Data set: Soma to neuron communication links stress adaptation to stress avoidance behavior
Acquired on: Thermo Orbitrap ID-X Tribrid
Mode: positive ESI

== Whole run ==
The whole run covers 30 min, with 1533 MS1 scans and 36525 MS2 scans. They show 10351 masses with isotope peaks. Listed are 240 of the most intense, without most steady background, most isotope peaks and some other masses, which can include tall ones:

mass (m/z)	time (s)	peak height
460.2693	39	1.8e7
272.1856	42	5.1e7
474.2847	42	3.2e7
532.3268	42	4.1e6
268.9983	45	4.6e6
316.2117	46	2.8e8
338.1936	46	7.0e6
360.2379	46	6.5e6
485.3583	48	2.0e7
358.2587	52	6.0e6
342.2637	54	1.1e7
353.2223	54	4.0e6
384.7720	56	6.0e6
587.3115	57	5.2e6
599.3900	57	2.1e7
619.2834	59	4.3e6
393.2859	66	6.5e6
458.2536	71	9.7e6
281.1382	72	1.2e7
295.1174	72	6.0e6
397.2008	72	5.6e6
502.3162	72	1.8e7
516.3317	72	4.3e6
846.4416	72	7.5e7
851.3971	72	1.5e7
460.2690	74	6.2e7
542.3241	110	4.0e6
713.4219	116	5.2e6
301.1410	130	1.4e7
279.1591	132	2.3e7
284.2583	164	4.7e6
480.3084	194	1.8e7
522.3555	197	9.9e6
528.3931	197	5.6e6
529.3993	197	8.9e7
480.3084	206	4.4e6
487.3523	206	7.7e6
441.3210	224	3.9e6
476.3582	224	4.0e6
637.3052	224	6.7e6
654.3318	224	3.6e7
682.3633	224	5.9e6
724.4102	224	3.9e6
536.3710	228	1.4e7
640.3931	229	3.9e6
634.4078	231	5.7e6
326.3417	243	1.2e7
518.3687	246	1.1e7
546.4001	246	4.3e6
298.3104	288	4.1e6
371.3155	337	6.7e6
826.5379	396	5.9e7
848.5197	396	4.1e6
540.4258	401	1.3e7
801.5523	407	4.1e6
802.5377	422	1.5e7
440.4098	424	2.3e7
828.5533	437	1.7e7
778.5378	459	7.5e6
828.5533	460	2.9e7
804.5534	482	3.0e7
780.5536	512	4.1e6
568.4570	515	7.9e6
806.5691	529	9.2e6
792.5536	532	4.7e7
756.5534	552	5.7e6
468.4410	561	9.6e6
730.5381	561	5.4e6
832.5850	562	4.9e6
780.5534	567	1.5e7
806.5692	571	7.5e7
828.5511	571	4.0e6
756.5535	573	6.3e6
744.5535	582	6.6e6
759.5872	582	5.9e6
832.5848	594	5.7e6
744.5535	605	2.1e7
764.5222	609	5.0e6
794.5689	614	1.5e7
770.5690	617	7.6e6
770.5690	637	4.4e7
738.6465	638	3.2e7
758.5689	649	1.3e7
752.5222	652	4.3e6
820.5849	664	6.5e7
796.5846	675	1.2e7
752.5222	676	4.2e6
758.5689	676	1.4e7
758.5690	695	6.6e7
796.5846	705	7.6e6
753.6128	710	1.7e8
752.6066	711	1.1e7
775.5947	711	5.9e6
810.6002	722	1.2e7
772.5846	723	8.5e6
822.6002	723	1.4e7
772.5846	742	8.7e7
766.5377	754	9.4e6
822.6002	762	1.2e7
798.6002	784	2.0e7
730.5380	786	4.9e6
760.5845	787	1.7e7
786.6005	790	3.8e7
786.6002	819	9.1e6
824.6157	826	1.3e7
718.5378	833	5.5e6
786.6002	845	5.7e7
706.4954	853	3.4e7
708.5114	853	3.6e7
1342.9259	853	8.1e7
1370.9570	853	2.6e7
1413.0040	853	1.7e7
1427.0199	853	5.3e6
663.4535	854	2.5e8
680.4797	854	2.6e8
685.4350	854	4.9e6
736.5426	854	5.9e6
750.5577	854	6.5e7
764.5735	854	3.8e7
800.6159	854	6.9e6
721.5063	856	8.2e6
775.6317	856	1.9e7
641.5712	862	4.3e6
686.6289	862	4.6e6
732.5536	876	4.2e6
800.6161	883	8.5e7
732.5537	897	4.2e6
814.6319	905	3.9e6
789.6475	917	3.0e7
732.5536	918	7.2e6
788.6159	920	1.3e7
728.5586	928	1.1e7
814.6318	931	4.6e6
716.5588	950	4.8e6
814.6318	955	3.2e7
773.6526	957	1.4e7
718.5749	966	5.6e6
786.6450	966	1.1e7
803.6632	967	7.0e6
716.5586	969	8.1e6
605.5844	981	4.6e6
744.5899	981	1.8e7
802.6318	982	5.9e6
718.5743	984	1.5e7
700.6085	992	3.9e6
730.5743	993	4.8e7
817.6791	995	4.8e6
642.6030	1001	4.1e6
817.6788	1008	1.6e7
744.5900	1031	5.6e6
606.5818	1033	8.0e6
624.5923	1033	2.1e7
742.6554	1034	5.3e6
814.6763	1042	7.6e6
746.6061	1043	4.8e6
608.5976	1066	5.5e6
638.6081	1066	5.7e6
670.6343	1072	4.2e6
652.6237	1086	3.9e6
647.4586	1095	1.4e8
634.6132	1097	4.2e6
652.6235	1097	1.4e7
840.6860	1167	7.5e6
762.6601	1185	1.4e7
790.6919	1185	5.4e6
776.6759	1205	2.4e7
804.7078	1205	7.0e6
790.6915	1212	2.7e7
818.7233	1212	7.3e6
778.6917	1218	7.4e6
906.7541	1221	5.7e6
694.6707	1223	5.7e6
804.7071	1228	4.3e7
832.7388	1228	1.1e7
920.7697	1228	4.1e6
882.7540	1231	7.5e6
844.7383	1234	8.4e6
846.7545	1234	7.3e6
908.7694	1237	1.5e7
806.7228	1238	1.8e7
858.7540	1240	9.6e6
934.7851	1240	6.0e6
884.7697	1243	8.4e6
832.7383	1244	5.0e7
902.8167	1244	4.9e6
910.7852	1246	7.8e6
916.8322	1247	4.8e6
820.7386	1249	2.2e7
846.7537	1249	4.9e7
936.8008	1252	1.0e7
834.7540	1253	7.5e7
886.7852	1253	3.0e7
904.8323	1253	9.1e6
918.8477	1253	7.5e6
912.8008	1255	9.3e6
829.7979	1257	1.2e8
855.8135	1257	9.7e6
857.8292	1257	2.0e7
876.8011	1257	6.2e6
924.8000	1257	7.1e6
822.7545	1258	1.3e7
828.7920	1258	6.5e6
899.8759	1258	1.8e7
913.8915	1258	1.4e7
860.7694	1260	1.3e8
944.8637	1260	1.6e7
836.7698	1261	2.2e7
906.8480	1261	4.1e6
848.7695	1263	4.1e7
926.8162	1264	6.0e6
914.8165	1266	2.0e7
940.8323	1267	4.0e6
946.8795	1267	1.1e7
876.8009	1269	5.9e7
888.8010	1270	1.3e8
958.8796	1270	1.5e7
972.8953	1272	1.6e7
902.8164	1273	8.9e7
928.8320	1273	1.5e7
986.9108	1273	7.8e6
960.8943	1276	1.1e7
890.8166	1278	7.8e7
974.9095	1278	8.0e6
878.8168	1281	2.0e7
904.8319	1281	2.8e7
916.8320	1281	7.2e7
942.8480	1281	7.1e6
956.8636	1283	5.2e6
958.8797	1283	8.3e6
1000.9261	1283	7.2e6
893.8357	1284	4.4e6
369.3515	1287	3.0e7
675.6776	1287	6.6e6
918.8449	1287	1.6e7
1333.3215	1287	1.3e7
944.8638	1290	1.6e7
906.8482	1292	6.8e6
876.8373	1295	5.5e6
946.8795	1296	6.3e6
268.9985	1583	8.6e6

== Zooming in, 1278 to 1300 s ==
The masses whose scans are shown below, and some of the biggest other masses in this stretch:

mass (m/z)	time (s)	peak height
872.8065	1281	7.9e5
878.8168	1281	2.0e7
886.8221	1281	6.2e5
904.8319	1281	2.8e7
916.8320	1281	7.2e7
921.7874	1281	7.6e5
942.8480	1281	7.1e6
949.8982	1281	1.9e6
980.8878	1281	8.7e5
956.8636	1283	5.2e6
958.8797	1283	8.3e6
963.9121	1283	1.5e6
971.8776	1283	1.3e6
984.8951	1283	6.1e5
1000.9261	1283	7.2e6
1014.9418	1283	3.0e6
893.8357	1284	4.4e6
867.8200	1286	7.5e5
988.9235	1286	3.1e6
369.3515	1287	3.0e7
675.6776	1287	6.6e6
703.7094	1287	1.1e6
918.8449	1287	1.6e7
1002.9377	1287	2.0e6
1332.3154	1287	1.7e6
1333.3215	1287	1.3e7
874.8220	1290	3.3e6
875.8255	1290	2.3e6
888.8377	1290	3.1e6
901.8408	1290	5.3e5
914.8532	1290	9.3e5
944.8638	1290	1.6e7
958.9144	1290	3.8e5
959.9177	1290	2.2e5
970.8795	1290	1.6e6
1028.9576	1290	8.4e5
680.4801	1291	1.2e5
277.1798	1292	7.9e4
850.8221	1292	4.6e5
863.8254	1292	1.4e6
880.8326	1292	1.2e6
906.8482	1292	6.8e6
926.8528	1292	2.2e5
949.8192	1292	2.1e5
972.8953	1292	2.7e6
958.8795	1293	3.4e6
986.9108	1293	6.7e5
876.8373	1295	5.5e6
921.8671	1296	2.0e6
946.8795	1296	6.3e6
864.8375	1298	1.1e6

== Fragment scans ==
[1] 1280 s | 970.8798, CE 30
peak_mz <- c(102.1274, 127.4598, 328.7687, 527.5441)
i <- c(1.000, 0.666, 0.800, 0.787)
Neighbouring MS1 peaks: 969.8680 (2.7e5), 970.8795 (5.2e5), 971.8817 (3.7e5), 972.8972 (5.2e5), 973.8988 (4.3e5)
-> The ion is C62H116NO6+. Much of the strong signal is not assigned to this ion.

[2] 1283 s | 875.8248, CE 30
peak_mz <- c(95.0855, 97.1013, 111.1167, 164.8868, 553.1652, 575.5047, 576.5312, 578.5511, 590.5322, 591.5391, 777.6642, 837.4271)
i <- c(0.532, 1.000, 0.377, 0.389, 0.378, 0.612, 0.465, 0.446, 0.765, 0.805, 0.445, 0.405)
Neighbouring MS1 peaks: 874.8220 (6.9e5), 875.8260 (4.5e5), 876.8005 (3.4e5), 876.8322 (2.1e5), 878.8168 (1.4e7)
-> Best ion formula, uncertain: C56H108NO5+. What was isolated is the M+1 isotope of that ion.

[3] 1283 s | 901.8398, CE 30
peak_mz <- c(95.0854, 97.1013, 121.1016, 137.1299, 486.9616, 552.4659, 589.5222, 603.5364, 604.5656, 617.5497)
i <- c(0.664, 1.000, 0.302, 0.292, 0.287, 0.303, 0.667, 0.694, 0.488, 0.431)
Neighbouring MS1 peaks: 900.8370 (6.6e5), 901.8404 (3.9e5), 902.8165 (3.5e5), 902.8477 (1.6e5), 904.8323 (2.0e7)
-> Best ion formula, uncertain: C58H110NO5+. Class: Glycerolipids. What was isolated is the M+1 isotope of that ion.

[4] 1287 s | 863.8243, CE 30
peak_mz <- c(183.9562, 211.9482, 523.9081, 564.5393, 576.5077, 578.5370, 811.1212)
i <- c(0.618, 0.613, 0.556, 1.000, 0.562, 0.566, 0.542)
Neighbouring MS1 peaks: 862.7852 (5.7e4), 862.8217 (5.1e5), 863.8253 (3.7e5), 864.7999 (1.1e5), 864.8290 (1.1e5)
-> Best ion formula, uncertain: C55H108NO5+. What was isolated is the M+1 isotope of that ion.

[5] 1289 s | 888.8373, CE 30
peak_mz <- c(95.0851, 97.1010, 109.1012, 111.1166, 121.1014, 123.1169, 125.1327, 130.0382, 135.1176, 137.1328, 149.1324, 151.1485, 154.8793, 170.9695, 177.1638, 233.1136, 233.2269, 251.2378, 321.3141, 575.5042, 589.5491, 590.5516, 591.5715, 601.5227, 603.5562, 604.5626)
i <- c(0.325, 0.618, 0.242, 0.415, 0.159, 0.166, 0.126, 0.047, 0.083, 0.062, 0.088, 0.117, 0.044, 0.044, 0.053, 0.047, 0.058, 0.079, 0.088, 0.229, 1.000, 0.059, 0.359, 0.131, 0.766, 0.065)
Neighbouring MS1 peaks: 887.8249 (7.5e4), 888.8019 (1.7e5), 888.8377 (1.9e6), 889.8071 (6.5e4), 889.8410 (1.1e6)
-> Best ion formula, uncertain: C57H110NO5+. Class: Glycerolipids.
Peak formulas, by exact mass: 603.5562 = C39H73NO3+•; 591.5715 = C39H75O3+; 575.5042 = C37H67O4+; 321.3141 = C22H41O+; 233.2269 = C17H29+; 177.1638 = C13H21+; 151.1485 = C11H19+; 149.1324 = C11H17+; 137.1328 = C10H17+; 135.1176 = C10H15+; 125.1327 = C9H17+; 123.1169 = C9H15+; 121.1014 = C9H13+; 111.1166 = C8H15+; 109.1012 = C8H13+; 97.1010 = C7H13+; 95.0851 = C7H11+

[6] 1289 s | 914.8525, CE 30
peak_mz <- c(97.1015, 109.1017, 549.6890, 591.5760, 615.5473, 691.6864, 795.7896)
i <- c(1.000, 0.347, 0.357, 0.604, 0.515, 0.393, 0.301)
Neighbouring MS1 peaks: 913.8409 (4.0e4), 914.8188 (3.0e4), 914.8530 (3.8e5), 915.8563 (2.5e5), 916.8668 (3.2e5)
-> Best ion formula, uncertain: C59H112NO5+. A better scan would help confirm this.

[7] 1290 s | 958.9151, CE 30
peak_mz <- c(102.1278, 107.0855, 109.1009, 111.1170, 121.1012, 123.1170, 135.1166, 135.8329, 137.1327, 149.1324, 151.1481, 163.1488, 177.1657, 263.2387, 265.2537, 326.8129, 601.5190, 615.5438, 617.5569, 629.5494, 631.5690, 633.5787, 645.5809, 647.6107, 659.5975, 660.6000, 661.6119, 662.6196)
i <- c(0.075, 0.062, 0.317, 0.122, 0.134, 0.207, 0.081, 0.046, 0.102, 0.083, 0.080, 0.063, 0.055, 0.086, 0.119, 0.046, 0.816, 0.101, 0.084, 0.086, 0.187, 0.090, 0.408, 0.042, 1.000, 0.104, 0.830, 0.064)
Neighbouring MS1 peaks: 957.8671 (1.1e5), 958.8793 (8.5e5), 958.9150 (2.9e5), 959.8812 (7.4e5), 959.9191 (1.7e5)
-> Best ion formula, uncertain: C62H120NO5+. This ion alone may not settle the call. The spectrum may be mixed.
Peak formulas, by exact mass: 661.6119 = C43H81O4+; 659.5975 = C43H79O4+; 645.5809 = C42H77O4+; 163.1488 = C12H19+; 151.1481 = C11H19+; 149.1324 = C11H17+; 137.1327 = C10H17+; 135.1166 = C10H15+; 123.1170 = C9H15+; 121.1012 = C9H13+; 111.1170 = C8H15+; 109.1009 = C8H13+; 107.0855 = C8H11+; 102.1278 = C6H16N+

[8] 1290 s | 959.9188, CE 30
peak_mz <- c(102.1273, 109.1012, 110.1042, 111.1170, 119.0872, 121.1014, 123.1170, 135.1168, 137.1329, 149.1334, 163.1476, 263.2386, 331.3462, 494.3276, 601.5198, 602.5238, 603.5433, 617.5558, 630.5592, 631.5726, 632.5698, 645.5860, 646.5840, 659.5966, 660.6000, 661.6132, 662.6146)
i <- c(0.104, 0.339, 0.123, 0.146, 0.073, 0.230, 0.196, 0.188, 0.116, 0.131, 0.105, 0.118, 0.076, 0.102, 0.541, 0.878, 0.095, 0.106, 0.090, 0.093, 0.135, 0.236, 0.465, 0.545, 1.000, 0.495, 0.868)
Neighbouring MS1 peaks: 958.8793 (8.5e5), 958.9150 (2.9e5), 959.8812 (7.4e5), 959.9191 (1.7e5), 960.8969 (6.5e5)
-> By mass alone: 163.1476 C12H19+, 135.1168 C10H15+, 123.1170 C9H15+, 121.1014 C9H13+, 111.1170 C8H15+, 109.1012 C8H13+, 102.1273 C6H16N+. No confident formula. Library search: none. The spectrum may be mixed.

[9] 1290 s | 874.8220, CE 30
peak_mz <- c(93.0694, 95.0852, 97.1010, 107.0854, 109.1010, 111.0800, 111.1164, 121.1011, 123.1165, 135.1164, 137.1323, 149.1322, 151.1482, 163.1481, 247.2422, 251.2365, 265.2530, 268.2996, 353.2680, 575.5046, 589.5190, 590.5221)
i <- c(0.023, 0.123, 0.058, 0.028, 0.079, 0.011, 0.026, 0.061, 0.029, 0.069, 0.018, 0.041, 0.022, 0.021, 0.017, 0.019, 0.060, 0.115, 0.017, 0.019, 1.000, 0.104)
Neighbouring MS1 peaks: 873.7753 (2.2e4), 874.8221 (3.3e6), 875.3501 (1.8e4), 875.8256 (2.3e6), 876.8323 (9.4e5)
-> Best ion formula, uncertain: C56H108NO5+.
Peak formulas, by exact mass: 589.5190 = C38H69O4+; 268.2996 = C18H38N+; 265.2530 = C18H33O+; 149.1322 = C11H17+; 135.1164 = C10H15+; 121.1011 = C9H13+; 109.1010 = C8H13+; 97.1010 = C7H13+; 95.0852 = C7H11+

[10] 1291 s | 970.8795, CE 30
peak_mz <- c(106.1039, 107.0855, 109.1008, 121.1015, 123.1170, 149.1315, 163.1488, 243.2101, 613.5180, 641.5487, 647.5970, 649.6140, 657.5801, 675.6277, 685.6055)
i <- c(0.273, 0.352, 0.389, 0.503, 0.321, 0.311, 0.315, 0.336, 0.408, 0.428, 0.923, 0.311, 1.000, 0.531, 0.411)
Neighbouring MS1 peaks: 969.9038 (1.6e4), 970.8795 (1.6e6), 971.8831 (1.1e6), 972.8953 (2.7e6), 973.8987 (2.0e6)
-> The ion is C62H116NO6+. Class: Glycerolipids.
Peak formulas, by exact mass: 675.6277 = C44H83O4+; 657.5801 = C43H77O4+; 649.6140 = C45H79NO+•; 647.5970 = C42H79O4+; 641.5487 = C42H73O4+; 613.5180 = C40H69O4+; 243.2101 = C18H27+; 163.1488 = C12H19+; 149.1315 = C11H17+; 123.1170 = C9H15+; 121.1015 = C9H13+; 109.1008 = C8H13+; 107.0855 = C8H11+

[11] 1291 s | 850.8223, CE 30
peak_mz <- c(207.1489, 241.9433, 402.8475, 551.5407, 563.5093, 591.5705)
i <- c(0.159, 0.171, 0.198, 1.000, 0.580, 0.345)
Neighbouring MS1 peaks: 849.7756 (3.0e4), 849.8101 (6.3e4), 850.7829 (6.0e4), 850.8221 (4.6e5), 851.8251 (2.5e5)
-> The ion is C54H108NO5+.

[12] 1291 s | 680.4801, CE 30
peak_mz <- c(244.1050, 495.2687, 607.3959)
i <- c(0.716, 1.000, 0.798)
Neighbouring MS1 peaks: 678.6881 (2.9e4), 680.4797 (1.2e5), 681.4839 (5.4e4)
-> The ion is C42H67NO4P+. This ion alone may not settle the call.

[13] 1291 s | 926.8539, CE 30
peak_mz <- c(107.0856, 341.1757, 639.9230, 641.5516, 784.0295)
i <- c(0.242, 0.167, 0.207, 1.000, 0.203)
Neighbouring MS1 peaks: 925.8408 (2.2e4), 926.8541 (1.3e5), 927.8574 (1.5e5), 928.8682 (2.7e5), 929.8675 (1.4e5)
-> Best ion formula, uncertain: C60H112NO5+. A better scan would help confirm this.

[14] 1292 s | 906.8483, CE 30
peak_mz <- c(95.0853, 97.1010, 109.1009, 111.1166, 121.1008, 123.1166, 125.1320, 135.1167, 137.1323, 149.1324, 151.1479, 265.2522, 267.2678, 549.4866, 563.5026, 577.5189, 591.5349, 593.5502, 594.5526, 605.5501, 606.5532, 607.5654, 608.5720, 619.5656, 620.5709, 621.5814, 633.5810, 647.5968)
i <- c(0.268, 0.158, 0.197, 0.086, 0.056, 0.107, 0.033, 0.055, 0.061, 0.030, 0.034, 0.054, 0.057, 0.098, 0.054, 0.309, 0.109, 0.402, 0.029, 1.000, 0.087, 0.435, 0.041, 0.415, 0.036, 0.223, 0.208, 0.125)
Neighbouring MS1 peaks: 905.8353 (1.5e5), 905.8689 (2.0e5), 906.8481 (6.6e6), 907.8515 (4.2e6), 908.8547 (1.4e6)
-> Level 3: TG 54:1 | C57H108O6 | [M+NH4]+. Only the total of carbons and double bonds is known.
Peak formulas, by exact mass: 647.5968 = C42H79O4+; 633.5810 = C41H77O4+; 621.5814 = C40H77O4+; 619.5656 = C40H75O4+; 607.5654 = C39H75O4+; 605.5501 = C39H73O4+; 593.5502 = C38H73O4+; 591.5349 = C38H71O4+; 577.5189 = C37H69O4+; 563.5026 = C36H67O4+; 549.4866 = C35H65O4+; 267.2678 = C18H35O+; 265.2522 = C18H33O+; 137.1323 = C10H17+; 135.1167 = C10H15+; 123.1166 = C9H15+; 121.1008 = C9H13+; 111.1166 = C8H15+; 109.1009 = C8H13+; 97.1010 = C7H13+; 95.0853 = C7H11+

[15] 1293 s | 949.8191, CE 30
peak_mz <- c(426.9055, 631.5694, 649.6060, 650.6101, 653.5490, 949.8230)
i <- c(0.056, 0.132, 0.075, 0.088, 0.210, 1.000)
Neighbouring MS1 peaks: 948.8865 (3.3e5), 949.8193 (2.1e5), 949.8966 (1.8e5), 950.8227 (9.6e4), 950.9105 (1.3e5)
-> The ion is C60H110NaO6+. This ion alone may not settle the call.

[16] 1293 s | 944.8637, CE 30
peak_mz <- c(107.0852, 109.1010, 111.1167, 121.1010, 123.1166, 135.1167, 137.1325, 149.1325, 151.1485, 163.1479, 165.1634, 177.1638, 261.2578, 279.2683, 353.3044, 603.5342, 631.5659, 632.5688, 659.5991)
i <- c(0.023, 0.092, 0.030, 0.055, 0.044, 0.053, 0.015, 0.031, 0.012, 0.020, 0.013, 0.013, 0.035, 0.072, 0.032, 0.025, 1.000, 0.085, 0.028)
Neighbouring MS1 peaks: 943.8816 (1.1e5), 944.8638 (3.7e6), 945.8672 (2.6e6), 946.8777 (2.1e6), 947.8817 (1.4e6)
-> triacylglycerol; TG 57:3; C60H110O6; [M+NH4]+.
Peak formulas, by exact mass: 631.5659 = C41H75O4+; 279.2683 = C19H35O+; 135.1167 = C10H15+; 123.1166 = C9H15+; 121.1010 = C9H13+; 109.1010 = C8H13+

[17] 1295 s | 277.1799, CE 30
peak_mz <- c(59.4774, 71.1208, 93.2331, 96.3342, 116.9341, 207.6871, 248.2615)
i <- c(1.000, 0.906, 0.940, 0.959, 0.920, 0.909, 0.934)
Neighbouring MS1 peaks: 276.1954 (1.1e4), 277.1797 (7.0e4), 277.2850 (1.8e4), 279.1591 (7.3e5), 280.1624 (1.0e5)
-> Best ion formula, uncertain: C17H25O3+. This ion alone may not settle the call. Much of the strong signal is not assigned to this ion.

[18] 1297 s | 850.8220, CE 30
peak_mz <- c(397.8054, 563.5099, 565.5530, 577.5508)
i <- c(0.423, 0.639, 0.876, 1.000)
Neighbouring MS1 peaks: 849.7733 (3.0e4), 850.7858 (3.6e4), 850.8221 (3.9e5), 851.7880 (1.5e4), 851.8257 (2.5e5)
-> Best ion formula, uncertain: C54H108NO5+.

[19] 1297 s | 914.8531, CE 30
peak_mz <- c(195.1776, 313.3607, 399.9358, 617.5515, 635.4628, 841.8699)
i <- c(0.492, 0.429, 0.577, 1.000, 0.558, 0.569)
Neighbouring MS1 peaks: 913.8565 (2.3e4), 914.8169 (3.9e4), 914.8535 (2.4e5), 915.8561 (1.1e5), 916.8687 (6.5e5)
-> Best ion formula, uncertain: C59H112NO5+. A better scan would help confirm this. Much of the strong signal is not assigned to this ion.

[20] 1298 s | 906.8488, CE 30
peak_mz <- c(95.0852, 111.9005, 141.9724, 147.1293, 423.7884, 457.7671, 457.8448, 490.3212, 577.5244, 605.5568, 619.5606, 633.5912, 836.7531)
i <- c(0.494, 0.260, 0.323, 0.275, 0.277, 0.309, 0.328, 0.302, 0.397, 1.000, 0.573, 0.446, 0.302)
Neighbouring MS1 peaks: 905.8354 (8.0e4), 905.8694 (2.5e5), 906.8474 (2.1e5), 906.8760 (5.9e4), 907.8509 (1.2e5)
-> The ion is C57H112NO6+.

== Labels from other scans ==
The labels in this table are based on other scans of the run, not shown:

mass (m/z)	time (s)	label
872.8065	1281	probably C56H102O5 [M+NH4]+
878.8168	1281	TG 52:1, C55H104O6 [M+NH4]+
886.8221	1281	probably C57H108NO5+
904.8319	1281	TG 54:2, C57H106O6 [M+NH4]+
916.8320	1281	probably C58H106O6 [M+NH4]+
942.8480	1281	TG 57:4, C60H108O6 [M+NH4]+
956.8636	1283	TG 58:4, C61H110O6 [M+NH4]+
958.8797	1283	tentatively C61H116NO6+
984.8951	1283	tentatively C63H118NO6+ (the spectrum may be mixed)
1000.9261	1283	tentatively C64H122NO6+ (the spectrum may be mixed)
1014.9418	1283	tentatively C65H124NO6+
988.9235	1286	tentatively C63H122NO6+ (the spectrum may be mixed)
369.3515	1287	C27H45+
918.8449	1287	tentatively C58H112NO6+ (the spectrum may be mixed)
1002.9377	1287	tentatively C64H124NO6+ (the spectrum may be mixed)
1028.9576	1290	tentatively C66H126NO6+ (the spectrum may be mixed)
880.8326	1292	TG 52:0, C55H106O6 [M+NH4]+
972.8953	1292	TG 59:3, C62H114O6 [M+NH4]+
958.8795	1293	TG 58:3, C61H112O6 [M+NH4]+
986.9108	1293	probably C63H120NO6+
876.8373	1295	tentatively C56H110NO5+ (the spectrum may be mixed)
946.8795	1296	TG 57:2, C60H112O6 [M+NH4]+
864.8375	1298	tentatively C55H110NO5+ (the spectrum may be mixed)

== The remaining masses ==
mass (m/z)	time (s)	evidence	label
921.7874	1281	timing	probably [M+Na]+ of the molecule that gives 916.8320 (C58H106O6)
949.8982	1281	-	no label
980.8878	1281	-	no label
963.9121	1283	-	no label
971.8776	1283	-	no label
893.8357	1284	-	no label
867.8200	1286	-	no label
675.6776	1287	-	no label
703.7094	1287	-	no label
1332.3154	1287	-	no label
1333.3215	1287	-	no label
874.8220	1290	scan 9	tentatively C56H108NO5+
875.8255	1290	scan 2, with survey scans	probably an isotope peak of 874.8220
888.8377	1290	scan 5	tentatively C57H110NO5+
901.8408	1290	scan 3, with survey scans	probably an isotope peak of 900.8375
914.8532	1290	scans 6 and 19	tentatively C59H112NO5+
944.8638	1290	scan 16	TG 57:3, C60H110O6 [M+NH4]+
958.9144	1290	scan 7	tentatively C62H120NO5+ (the spectrum may be mixed)
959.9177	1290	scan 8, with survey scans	probably an isotope peak of 958.9144
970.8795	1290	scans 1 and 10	probably C62H116NO6+ (the spectrum may be mixed)
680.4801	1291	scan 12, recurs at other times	probably C42H67NO4P+ (perhaps background, or a peak's tail)
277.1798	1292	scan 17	tentatively C17H25O3+ (the spectrum may be mixed)
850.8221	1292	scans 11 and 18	probably C54H108NO5+
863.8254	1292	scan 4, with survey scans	probably an isotope peak of 862.8221
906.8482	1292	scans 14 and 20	TG 54:1, C57H108O6 [M+NH4]+
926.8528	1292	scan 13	tentatively C60H112NO5+
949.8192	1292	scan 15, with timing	probably [M+Na]+ of the molecule that gives 944.8638 (TG 57:3)
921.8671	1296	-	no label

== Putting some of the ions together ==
- At 1281 s, 2 masses probably come from one molecule, C58H106O6: 916.8320 [M+NH4]+ and 921.7874 [M+Na]+.
- At 1290 s, 2 masses probably come from one molecule, TG 57:3 (C60H110O6): 944.8638 [M+NH4]+ and 949.8192 [M+Na]+.